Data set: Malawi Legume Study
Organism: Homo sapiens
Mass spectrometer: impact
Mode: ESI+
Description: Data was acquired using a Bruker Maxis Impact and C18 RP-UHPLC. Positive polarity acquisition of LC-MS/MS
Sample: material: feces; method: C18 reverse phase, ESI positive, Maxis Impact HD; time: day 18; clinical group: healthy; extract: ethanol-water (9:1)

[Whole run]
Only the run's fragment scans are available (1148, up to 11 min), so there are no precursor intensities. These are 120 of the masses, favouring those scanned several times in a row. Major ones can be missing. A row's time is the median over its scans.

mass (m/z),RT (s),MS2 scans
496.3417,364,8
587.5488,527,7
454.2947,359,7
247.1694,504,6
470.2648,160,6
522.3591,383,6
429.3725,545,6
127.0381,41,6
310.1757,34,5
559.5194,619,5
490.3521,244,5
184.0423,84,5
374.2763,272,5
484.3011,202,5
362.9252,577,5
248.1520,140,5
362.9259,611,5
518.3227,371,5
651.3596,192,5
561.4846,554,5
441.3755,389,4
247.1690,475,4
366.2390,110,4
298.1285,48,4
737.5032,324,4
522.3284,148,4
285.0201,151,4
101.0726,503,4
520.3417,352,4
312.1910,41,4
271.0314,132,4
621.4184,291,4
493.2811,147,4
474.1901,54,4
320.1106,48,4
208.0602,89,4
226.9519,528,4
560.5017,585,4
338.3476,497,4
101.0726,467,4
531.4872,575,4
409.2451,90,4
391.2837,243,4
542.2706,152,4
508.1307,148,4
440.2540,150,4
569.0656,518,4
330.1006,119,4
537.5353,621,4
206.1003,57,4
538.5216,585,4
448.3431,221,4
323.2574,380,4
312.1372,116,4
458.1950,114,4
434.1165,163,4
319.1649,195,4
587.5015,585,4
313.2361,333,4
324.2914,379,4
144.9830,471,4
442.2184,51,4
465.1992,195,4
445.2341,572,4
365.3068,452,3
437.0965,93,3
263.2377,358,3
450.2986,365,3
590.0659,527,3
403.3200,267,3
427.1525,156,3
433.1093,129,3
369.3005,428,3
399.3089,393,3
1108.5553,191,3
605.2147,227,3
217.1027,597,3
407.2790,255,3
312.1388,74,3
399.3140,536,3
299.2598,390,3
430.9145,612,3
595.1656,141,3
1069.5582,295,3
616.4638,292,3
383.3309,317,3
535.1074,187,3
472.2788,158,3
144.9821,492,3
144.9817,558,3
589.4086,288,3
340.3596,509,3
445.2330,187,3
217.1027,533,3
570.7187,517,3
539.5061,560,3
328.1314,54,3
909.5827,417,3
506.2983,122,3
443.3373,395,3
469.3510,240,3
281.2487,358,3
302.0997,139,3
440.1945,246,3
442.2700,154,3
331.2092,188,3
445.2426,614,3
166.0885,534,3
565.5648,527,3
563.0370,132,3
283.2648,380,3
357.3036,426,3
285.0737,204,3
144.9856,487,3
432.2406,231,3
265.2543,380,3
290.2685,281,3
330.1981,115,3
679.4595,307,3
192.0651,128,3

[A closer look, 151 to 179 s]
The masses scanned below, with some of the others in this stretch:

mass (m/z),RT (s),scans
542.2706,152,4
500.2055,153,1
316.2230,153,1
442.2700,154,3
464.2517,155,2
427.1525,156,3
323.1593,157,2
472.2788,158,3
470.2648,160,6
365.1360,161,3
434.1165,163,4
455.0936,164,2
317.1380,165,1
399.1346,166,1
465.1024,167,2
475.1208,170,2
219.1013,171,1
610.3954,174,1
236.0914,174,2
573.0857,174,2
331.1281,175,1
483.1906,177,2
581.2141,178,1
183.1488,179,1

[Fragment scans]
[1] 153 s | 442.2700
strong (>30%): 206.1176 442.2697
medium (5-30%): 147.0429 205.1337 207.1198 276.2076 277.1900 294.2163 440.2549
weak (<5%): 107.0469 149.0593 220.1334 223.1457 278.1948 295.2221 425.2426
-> Ion C25H36N3O4+, likely [M+H]+ of C25H35N3O4; structure open. Class: Phenols.
Ranked candidates for C25H35N3O4 [M+H]+: NCCCCN(CCCNC(=O)CCc1ccc(O)cc1)C(=O)CCc1ccc(O)cc1 (in silico) 11% | O=C(CCc1ccc(O)cc1)NCCCCNCCCNC(=O)CCc1ccc(O)cc1 (in silico) 5% | something else 84%
Fragment ions: m/z 442.2697 precursor | m/z 425.2426 C25H33N2O4+ loss of NH3 | m/z 294.2163 C16H28N3O2+ loss of C9H8O2 | m/z 277.1900 C16H25N2O2+ loss of C9H11NO2 | m/z 276.2076 C16H26N3O+ loss of C9H10O3 | m/z 223.1457 C12H19N2O2+ | m/z 220.1334 C13H18NO2+ | m/z 206.1176 C12H16NO2+ | m/z 205.1337 C12H17N2O+ | m/z 149.0593 C9H9O2+

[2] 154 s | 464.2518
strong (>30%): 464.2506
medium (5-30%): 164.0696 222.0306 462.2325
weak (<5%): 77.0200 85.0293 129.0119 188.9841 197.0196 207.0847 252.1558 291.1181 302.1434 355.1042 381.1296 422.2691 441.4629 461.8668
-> Comes out with scan 1, and the two masses fit one molecule, C25H35N3O4, as [M+H]+ there and [M+Na]+ here. That would make the ion C25H35N3NaO4+.

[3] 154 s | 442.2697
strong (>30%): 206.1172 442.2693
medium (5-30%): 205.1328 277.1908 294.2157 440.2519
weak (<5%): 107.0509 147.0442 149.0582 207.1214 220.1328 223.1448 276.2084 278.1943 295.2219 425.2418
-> Ion C25H36N3O4+, likely [M+H]+ of C25H35N3O4; structure open. Class: Phenols.
Ranked candidates for C25H35N3O4 [M+H]+: NCCCCN(CCCNC(=O)CCc1ccc(O)cc1)C(=O)CCc1ccc(O)cc1 (in silico) 11% | O=C(CCc1ccc(O)cc1)NCCCCNCCCNC(=O)CCc1ccc(O)cc1 (in silico) 5% | something else 84%
Fragment ions: m/z 442.2693 precursor | m/z 425.2418 C25H33N2O4+ loss of NH3 | m/z 294.2157 C16H28N3O2+ loss of C9H8O2 | m/z 277.1908 C16H25N2O2+ loss of C9H11NO2 | m/z 276.2084 C16H26N3O+ loss of C9H10O3 | m/z 220.1328 C13H18NO2+ | m/z 206.1172 C12H16NO2+ | m/z 205.1328 C12H17N2O+ | m/z 147.0442 C9H7O2+

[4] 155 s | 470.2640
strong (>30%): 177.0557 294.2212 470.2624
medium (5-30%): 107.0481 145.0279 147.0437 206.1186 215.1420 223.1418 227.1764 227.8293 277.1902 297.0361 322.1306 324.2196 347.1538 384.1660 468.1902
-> Ion C26H36N3O5+, likely [M+H]+ of C26H35N3O5; structure open. A better scan would help confirm this.
Fragment ions: m/z 470.2624 precursor | m/z 294.2212 C21H28N+ loss of C5H8N2O5 | m/z 277.1902 C16H25N2O2+ loss of C10H11NO3 | m/z 227.1764 C12H23N2O2+ | m/z 206.1186 C12H16NO2+ | m/z 177.0557 C10H9O3+ | m/z 147.0437 C9H7O2+ | m/z 145.0279 C9H5O2+

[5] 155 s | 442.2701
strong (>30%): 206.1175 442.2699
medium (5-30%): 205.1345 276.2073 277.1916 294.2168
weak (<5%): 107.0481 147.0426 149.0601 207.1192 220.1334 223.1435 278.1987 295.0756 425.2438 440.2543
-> Ion C25H36N3O4+, likely [M+H]+ of C25H35N3O4; structure open. Class: Phenols.
Ranked candidates for C25H35N3O4 [M+H]+: NCCCCN(CCCNC(=O)CCc1ccc(O)cc1)C(=O)CCc1ccc(O)cc1 (in silico) 11% | O=C(CCc1ccc(O)cc1)NCCCCNCCCNC(=O)CCc1ccc(O)cc1 (in silico) 5% | something else 84%
Fragment ions: m/z 442.2699 precursor | m/z 425.2438 C25H33N2O4+ loss of NH3 | m/z 294.2168 C16H28N3O2+ loss of C9H8O2 | m/z 277.1916 C16H25N2O2+ loss of C9H11NO2 | m/z 276.2073 C16H26N3O+ loss of C9H10O3 | m/z 220.1334 C13H18NO2+ | m/z 206.1175 C12H16NO2+ | m/z 205.1345 C12H17N2O+ | m/z 149.0601 C9H9O2+

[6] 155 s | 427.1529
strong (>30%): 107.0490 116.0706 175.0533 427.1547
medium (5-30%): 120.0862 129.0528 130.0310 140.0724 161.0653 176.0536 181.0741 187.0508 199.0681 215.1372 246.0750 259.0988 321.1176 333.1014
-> Low-mass fragments fit 116.0706 C5H10NO2+. No formula scored well. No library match.

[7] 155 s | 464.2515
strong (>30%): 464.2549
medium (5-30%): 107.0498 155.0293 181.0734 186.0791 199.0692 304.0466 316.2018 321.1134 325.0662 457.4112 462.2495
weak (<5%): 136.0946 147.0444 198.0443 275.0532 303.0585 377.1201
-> Elutes with scan 1, and together they fit one molecule, C25H35N3O4, as [M+H]+ there and [M+Na]+ here. That would make the ion C25H35N3NaO4+.

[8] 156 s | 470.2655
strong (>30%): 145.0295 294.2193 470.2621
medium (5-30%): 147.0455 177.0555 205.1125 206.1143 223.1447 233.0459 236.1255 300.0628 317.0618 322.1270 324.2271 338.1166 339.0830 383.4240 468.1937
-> Ion C26H36N3O5+, likely [M+H]+ of C26H35N3O5; structure open. A better scan would help confirm this.
Fragment ions: m/z 470.2621 precursor | m/z 324.2271 C17H30N3O3+ loss of C9H6O2 | m/z 300.0628 C14H10N3O5+ loss of C12H26 | m/z 236.1255 C8H18N3O5+ | m/z 233.0459 C12H9O5+ | m/z 223.1447 C12H19N2O2+ | m/z 206.1143 C7H16N3O4+ | m/z 177.0555 C10H9O3+ | m/z 145.0295 C9H5O2+

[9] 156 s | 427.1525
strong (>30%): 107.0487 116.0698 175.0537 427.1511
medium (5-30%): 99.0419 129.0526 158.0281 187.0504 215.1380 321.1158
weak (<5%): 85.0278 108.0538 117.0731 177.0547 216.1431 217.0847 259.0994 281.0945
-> Low-mass fragments fit 116.0698 C5H10NO2+. Tentative formulas, best first: C19H27N2O7S+, score 0.14. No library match.

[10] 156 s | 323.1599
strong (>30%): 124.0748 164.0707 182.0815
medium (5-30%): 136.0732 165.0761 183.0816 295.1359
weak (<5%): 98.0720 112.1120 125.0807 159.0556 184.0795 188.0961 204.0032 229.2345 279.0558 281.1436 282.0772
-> Ion formula probably C16H23N2O5+.
Fragment ions: m/z 183.0816 C13H11O+ | m/z 182.0815 C9H12NO3+ loss of C7H11NO2 | m/z 164.0707 C9H10NO2+ loss of C7H13NO3 | m/z 124.0748 C7H10NO+ loss of C9H13NO4 | m/z 112.1120 C7H14N+

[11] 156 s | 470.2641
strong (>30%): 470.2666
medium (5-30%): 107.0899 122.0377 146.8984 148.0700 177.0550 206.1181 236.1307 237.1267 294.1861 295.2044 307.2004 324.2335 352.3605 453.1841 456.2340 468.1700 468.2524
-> Ion formula probably C26H36N3O5+. A better scan would help confirm this.

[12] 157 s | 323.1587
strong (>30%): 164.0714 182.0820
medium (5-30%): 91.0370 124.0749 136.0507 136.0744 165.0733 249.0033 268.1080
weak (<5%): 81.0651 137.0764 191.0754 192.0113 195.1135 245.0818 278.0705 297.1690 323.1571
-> Ion formula probably C16H23N2O5+.
Fragment ions: m/z 323.1571 precursor | m/z 245.0818 C14H13O4+ | m/z 195.1135 C10H15N2O2+ loss of C6H8O3 | m/z 182.0820 C9H12NO3+ loss of C7H11NO2 | m/z 164.0714 C9H10NO2+ loss of C7H13NO3 | m/z 124.0749 C7H10NO+ loss of C9H13NO4

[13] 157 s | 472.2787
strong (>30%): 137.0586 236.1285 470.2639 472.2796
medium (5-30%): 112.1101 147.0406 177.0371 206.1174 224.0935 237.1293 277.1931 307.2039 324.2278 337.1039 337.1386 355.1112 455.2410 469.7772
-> Ion C26H38N3O5+, likely [M+H]+ of C26H37N3O5; structure open. Class: Phenols. A better scan would help confirm this.
Fragment ions: m/z 472.2796 precursor | m/z 324.2278 C17H30N3O3+ loss of C9H8O2 | m/z 236.1285 C13H18NO3+ | m/z 224.0935 C11H14NO4+ | m/z 206.1174 C12H16NO2+ | m/z 147.0406 C4H7N2O4+

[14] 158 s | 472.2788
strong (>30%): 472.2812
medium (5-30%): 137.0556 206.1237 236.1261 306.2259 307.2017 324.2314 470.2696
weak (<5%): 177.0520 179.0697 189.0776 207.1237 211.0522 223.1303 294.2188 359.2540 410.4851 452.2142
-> Ion formula probably C26H38N3O5+. A better scan would help confirm this.

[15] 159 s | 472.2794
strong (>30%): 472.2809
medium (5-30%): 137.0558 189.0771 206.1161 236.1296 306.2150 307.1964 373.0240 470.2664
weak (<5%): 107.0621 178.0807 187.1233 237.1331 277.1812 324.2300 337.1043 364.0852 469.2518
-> Ion formula probably C26H38N3O5+. A better scan would help confirm this.
Fragment ions: m/z 472.2809 precursor | m/z 277.1812 C17H25O3+ loss of C9H13N3O2 | m/z 236.1296 C13H18NO3+ | m/z 206.1161 C12H16NO2+ | m/z 189.0771 C8H13O5+ | m/z 187.1233 C12H15N2+ | m/z 137.0558 C3H9N2O4+

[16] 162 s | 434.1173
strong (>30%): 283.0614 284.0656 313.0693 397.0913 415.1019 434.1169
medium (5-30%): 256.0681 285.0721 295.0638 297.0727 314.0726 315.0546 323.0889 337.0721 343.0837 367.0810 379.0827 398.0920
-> Reads as metal adduct ion.

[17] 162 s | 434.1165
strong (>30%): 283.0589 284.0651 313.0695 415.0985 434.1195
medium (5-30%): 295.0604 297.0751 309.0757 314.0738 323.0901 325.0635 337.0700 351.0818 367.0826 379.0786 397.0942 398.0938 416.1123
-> Reads as metal adduct ion.

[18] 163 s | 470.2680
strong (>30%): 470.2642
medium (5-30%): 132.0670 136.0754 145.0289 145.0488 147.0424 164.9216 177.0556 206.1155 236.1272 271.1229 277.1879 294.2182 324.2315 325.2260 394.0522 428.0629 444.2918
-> Ion formula probably C26H36N3O5+. A better scan would help confirm this.
Fragment ions: m/z 470.2642 precursor | m/z 325.2260 C21H29N2O+ loss of C5H7NO4 | m/z 324.2315 C22H30NO+ loss of C4H6N2O4 | m/z 294.2182 C16H28N3O2+ loss of C10H8O3 | m/z 236.1272 C13H18NO3+ | m/z 177.0556 C10H9O3+ | m/z 145.0488 C6H9O4+ | m/z 145.0289 C9H5O2+ | m/z 136.0754 C8H10NO+

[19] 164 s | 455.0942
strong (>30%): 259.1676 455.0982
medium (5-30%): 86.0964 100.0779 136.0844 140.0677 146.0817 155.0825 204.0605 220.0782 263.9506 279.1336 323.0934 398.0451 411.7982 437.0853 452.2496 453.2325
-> Mass differences fit H2O to 437.0853. Low-mass fragments fit 146.0817 C6H12NO3+, 86.0964 C5H12N+. Commonly read as 86.0964 (leucine or isoleucine immonium), though other structures fit. Tentative formulas, best first: C19H23N2O7S2+, score 0.20. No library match.

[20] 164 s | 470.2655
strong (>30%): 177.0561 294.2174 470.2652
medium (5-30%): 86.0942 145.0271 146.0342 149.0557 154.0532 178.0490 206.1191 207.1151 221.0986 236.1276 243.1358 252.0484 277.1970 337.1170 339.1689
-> Ion formula probably C26H36N3O5+.
Fragment ions: m/z 470.2652 precursor | m/z 339.1689 C20H23N2O3+ loss of C6H13NO2 | m/z 294.2174 C16H28N3O2+ loss of C10H8O3 | m/z 277.1970 C21H25+ loss of C5H11N3O5 | m/z 243.1358 C11H19N2O4+ | m/z 236.1276 C13H18NO3+ | m/z 206.1191 C12H16NO2+ | m/z 178.0490 C9H8NO3+ | m/z 177.0561 C10H9O3+ | m/z 149.0557 C4H9N2O4+ | m/z 146.0342 C7H4N3O+

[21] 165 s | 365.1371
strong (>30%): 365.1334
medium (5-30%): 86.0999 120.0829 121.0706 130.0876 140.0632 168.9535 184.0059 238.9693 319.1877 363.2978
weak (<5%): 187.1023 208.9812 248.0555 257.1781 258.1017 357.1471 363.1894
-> Ion formula C20H22NaO5+; adduct and structure open. This ion alone may not settle the call.

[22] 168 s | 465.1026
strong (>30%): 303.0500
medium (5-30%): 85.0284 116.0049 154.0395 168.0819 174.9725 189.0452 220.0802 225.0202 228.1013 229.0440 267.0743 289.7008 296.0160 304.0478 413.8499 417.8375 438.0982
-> Ion formula C21H21O12+; adduct and structure open. Class: Flavonoids.
Fragment ions: m/z 303.0500 C15H11O7+ loss of C6H10O5 | m/z 85.0284 C4H5O2+

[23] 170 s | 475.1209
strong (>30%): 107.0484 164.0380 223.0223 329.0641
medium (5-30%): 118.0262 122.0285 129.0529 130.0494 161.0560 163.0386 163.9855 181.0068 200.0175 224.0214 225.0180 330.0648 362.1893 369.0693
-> Mass differences fit C6H10O4 to 329.0641. No formula scored well. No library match.

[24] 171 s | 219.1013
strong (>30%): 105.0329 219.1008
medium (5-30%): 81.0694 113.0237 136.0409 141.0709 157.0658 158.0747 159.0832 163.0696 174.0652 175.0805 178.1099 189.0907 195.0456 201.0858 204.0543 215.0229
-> Ion formula C13H15O3+; adduct and structure open.

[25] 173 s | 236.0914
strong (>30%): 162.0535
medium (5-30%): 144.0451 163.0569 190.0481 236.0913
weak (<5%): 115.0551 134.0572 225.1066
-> Ion formula C12H14NO4+; adduct and structure open. A better scan would help confirm this.

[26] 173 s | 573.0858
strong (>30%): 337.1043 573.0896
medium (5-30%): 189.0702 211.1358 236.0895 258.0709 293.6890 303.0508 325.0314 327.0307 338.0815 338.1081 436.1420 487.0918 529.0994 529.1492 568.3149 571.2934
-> Ion formula probably C24H22NaO15+. Class: Flavonoids.
Fragment ions: m/z 573.0896 precursor | m/z 529.0994 C23H22NaO13+ loss of CO2 | m/z 337.1043 C18H18NaO5+ | m/z 327.0307 C11H12NaO10+ | m/z 325.0314 C15H10NaO7+ | m/z 303.0508 C15H11O7+ | m/z 189.0702 C15H9+

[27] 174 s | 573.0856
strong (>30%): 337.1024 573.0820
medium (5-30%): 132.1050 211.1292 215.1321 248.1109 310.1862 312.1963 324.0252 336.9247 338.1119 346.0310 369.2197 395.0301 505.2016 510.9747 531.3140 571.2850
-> Ion formula C24H22NaO15+; adduct and structure open. A better scan would help confirm this.

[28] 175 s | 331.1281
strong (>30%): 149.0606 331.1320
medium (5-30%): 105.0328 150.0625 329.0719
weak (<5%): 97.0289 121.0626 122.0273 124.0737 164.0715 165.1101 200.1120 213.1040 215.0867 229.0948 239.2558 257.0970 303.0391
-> Ion formula probably C17H19N2O5+.
Fragment ions: m/z 331.1320 precursor | m/z 149.0606 C9H9O2+ loss of C8H10N2O3 | m/z 105.0328 C7H5O+

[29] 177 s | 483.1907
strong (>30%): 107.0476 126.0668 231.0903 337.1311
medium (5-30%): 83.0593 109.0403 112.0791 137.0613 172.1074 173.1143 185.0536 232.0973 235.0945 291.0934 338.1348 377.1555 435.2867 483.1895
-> Mass differences fit C6H10O4 to 337.1311. No formula scored well. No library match.

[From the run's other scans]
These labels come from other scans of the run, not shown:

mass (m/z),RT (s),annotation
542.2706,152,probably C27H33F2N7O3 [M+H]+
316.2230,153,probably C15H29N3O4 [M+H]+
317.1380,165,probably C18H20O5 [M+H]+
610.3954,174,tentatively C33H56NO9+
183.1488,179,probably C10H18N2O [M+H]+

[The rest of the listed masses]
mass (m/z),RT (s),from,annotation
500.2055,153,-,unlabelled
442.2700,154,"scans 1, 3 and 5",probably C25H35N3O4 [M+H]+
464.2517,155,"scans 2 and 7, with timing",probably [M+Na]+ of the molecule that gives 442.2700 (C25H35N3O4)
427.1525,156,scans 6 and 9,unlabelled
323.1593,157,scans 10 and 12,tentatively C16H23N2O5+
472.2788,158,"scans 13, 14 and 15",probably C26H37N3O5 [M+H]+
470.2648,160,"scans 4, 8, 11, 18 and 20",probably C26H35N3O5 [M+H]+
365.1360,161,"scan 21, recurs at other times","probably C20H22NaO5+ (perhaps background, or a peak's tail)"
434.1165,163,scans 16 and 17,probably a metal adduct ion
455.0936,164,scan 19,unlabelled
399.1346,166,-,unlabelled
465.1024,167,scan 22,C21H21O12+
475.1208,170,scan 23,unlabelled
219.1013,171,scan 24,probably C13H15O3+
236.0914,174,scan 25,probably C12H14NO4+
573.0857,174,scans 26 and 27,tentatively C24H22NaO15+
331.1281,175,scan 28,tentatively C17H19N2O5+
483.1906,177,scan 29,unlabelled
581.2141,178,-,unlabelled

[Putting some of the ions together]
- At 154 s, 2 masses probably come from one molecule, C25H35N3O4: 442.2700 [M+H]+ and 464.2517 [M+Na]+.